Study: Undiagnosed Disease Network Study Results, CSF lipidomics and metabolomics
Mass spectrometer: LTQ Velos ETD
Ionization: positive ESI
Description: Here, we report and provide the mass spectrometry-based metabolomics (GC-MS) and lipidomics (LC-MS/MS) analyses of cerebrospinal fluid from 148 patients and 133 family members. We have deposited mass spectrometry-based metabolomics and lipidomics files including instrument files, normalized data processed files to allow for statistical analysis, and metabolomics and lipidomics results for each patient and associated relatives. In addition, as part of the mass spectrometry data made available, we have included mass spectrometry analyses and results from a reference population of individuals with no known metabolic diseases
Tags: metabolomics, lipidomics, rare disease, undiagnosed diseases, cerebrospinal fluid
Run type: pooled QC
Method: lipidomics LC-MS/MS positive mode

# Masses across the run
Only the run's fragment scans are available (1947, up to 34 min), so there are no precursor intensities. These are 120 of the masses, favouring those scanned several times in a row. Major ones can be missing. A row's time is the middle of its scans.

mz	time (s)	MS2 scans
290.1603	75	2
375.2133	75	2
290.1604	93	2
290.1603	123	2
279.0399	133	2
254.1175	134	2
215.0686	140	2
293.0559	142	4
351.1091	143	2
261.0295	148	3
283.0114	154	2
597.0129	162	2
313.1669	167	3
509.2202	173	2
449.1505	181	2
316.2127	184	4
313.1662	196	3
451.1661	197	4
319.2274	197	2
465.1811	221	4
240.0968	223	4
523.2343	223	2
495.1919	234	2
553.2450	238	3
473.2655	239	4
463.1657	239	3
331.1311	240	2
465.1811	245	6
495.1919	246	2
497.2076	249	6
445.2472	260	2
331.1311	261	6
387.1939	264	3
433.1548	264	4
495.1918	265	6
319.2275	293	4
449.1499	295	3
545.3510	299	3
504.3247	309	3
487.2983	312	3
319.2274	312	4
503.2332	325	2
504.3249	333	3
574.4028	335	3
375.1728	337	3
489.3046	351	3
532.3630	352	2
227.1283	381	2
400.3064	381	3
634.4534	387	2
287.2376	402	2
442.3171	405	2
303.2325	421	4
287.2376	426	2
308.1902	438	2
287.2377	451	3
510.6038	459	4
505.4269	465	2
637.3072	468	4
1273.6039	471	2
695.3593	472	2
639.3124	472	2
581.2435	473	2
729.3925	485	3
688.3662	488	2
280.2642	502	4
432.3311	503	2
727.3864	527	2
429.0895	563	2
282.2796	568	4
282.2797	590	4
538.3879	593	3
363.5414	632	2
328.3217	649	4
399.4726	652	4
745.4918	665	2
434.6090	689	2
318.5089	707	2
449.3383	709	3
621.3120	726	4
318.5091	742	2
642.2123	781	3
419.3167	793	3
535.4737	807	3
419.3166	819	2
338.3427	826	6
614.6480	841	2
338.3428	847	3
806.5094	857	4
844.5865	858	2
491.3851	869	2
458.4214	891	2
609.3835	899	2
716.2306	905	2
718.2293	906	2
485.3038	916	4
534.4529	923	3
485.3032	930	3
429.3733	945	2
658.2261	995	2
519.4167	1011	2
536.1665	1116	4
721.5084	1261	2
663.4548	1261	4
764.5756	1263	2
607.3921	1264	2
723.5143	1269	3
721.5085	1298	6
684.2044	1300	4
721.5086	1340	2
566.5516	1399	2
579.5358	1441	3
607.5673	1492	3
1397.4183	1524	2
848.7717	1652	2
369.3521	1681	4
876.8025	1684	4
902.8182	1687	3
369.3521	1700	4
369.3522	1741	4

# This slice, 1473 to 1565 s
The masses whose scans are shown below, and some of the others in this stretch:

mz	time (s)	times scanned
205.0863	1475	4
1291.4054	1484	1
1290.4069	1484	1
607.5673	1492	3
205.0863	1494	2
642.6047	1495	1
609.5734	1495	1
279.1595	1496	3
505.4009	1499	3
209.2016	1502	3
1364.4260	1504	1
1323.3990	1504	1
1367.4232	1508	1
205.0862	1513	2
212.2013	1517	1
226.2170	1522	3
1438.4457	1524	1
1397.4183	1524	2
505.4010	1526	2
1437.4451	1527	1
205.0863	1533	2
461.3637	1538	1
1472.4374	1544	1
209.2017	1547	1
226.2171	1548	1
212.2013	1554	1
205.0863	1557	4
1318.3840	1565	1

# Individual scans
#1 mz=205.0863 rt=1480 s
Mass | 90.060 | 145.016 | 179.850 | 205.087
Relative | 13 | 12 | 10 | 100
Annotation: Ion formula probably C12H13O3+. A better scan would help confirm this.

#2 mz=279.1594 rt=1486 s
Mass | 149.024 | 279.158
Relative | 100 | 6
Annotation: C16H23O4+; most likely C16H22O4 as [M+H]+. No structure assigned.
Fragment ions:
  149.024 C8H5O3+
  279.158 precursor
Ranked candidates for C16H22O4 [M+H]+:
  Dibutyl phthalate, CCCCOC(=O)c1ccccc1C(=O)OCCCC 0.34
  Octyl hydrogen phthalate, CCCCCCCCOC(=O)c1ccccc1C(=O)O 0.07
  Diisobutyl phthalate, CC(C)COC(=O)c1ccccc1C(=O)OCC(C)C 0.06
  other 0.53

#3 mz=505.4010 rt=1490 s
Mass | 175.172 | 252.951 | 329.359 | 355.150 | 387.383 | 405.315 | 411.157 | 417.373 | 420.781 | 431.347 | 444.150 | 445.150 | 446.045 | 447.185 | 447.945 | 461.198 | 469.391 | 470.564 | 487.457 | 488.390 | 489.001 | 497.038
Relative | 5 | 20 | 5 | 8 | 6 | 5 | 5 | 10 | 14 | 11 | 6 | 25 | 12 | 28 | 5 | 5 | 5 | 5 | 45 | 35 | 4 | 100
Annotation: Ion formula probably C30H53N2O4+. A better scan would help confirm this.

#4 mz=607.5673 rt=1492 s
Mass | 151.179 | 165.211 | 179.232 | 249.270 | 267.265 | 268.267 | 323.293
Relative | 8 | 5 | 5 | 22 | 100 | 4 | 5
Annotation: Ion formula probably C39H75O4+. A better scan would help confirm this.

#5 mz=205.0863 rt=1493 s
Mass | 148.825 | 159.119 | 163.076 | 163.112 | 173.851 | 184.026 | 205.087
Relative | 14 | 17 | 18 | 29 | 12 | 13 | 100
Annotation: Ion formula probably C12H13O3+. A better scan would help confirm this.

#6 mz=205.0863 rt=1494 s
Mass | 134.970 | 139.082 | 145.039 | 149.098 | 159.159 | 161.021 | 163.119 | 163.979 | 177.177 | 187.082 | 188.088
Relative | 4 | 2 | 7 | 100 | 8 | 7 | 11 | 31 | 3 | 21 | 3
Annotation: Ion formula probably C12H13O3+. A better scan would help confirm this. Much of the strong signal is not assigned to this ion.

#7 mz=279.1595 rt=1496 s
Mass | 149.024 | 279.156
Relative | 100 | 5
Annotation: C16H23O4+; most likely C16H22O4 as [M+H]+. No structure assigned.
Fragment ions:
  149.024 C8H5O3+
Ranked candidates for C16H22O4 [M+H]+:
  Dibutyl phthalate, CCCCOC(=O)c1ccccc1C(=O)OCCCC 0.34
  Diisobutyl phthalate, CC(C)COC(=O)c1ccccc1C(=O)OCC(C)C 0.06
  Octyl hydrogen phthalate, CCCCCCCCOC(=O)c1ccccc1C(=O)O 0.05
  other 0.55

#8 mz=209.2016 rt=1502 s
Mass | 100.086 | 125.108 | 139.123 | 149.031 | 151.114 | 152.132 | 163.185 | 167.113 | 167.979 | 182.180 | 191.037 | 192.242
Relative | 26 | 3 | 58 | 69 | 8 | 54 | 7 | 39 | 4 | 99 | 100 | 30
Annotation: The ion is C13H25N2+. A better scan would help confirm this.

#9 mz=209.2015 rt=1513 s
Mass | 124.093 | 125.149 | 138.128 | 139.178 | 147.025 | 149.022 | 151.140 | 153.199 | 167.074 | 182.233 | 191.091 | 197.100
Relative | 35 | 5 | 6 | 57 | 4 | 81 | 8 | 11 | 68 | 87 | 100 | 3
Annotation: The ion is C13H25N2+. A better scan would help confirm this.

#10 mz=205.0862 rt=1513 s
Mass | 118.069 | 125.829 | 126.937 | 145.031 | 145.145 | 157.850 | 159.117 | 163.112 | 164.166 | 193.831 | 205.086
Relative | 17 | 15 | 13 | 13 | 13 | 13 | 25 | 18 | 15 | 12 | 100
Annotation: Ion formula probably C12H13O3+. A better scan would help confirm this.

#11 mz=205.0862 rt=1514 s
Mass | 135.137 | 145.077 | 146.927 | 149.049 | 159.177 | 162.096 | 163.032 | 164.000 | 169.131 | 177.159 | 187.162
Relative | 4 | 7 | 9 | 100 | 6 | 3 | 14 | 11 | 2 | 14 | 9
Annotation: Ion formula probably C12H13O3+. A better scan would help confirm this. Much of the strong signal is not assigned to this ion.

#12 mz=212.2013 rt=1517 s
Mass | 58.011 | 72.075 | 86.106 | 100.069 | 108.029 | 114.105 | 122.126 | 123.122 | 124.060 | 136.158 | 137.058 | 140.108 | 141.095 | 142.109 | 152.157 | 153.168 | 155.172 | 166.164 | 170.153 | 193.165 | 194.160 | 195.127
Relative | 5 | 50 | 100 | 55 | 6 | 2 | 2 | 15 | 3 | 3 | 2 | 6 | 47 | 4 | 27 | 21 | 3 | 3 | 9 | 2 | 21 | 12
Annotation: Ion formula probably C13H26NO+. Much of the strong signal is not assigned to this ion.

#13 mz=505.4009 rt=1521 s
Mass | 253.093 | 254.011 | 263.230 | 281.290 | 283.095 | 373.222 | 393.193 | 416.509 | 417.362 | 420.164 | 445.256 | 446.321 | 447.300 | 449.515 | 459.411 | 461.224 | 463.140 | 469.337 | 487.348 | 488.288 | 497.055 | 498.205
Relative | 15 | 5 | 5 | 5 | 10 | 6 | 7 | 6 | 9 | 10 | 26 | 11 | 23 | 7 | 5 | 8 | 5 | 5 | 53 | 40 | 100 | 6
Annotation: Ion formula probably C30H53N2O4+. A better scan would help confirm this.

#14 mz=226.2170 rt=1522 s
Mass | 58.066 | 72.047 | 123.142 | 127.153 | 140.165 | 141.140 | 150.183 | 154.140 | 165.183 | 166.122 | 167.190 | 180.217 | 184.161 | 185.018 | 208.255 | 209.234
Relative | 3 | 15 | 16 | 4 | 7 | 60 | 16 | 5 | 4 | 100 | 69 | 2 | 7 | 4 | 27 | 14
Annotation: Ion formula probably C14H28NO+. A better scan would help confirm this.

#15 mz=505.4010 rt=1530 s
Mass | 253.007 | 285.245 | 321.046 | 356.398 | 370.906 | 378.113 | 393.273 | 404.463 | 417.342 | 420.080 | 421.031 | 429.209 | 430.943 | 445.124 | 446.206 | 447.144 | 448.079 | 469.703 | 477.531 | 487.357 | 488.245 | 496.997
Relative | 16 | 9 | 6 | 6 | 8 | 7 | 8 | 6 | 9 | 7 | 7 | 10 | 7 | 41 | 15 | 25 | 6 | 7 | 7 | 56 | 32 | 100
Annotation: Ion formula probably C30H53N2O4+. A better scan would help confirm this.

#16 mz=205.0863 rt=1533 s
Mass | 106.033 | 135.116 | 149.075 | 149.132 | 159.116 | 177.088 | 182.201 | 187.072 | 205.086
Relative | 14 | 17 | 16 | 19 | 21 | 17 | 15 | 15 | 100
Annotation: Ion formula probably C12H13O3+. A better scan would help confirm this.

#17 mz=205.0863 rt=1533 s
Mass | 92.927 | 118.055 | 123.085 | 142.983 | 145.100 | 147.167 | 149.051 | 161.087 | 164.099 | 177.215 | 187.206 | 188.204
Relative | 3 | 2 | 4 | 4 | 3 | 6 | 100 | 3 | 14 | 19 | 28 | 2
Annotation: Reads as siloxane background ion. A better scan would help confirm this.

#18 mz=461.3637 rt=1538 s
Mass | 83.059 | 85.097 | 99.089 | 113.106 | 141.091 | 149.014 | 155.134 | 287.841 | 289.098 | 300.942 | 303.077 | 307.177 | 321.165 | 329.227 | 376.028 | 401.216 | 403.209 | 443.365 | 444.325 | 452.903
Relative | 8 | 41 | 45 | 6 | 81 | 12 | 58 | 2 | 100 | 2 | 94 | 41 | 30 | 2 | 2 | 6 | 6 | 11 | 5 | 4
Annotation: The ion is C29H49O4+. A better scan would help confirm this. Much of the strong signal is not assigned to this ion.

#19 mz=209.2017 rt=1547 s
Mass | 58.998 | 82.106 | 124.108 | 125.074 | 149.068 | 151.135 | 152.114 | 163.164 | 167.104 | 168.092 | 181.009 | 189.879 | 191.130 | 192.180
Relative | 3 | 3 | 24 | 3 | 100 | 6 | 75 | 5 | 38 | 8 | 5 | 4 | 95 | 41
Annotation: The ion is C13H25N2+. A better scan would help confirm this.

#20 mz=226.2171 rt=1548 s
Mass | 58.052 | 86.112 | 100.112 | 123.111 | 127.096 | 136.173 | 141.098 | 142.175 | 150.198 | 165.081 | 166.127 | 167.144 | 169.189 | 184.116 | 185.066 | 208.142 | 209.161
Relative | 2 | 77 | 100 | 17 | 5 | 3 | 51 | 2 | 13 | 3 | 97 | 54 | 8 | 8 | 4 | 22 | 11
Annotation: Ion formula probably C14H28NO+.

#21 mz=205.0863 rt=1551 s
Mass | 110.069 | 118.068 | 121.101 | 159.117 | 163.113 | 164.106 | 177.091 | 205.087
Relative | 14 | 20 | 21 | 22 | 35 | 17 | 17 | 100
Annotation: Ion formula probably C12H13O3+.

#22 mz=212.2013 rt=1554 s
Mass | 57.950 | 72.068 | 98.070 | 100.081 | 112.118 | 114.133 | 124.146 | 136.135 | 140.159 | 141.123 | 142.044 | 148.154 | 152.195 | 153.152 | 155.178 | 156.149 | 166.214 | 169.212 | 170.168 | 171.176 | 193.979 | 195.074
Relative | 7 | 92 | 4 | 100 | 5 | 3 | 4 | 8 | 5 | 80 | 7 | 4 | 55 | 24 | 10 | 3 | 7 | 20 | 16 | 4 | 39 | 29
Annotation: Ion formula probably C13H26NO+. Much of the strong signal is not assigned to this ion.

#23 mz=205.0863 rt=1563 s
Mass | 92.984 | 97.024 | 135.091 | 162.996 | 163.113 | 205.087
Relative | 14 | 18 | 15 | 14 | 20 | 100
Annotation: Ion formula probably C12H13O3+.

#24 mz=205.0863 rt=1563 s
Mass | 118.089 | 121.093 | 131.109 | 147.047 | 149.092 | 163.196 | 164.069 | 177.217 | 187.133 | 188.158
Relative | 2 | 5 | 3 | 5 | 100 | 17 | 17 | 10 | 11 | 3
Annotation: Ion formula probably C12H13O3+. A better scan would help confirm this. Much of the strong signal is not assigned to this ion.

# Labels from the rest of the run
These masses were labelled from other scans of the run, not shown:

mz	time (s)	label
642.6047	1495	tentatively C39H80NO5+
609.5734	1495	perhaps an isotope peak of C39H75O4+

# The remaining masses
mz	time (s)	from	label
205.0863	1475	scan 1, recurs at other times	tentatively C12H13O3+ (perhaps background, or a peak's tail)
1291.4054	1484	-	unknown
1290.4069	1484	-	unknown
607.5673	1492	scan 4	tentatively C39H75O4+
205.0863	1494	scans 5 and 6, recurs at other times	tentatively C12H13O3+ (perhaps background, or a peak's tail)
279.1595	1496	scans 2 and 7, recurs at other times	probably C16H22O4 [M+H]+ (perhaps background, or a peak's tail)
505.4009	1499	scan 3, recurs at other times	tentatively C30H53N2O4+ (perhaps background, or a peak's tail)
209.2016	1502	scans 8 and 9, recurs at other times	probably C13H25N2+ (perhaps background, or a peak's tail)
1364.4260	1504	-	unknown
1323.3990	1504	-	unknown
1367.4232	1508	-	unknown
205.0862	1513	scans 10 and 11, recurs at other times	tentatively C12H13O3+ (perhaps background, or a peak's tail)
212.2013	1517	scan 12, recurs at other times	tentatively C13H26NO+ (the spectrum may be mixed) (perhaps background, or a peak's tail)
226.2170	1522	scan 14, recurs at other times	tentatively C14H28NO+ (perhaps background, or a peak's tail)
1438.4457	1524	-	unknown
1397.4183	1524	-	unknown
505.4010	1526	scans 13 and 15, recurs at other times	tentatively C30H53N2O4+ (perhaps background, or a peak's tail)
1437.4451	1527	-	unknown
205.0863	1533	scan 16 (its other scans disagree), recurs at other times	tentatively C12H13O3+ (perhaps background, or a peak's tail)
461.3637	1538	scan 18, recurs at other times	probably C29H49O4+ (the spectrum may be mixed) (perhaps background, or a peak's tail)
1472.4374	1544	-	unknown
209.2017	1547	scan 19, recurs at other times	probably C13H25N2+ (perhaps background, or a peak's tail)
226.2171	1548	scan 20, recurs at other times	tentatively C14H28NO+ (perhaps background, or a peak's tail)
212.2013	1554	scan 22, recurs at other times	tentatively C13H26NO+ (the spectrum may be mixed) (perhaps background, or a peak's tail)
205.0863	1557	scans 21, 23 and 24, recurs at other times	tentatively C12H13O3+ (perhaps background, or a peak's tail)
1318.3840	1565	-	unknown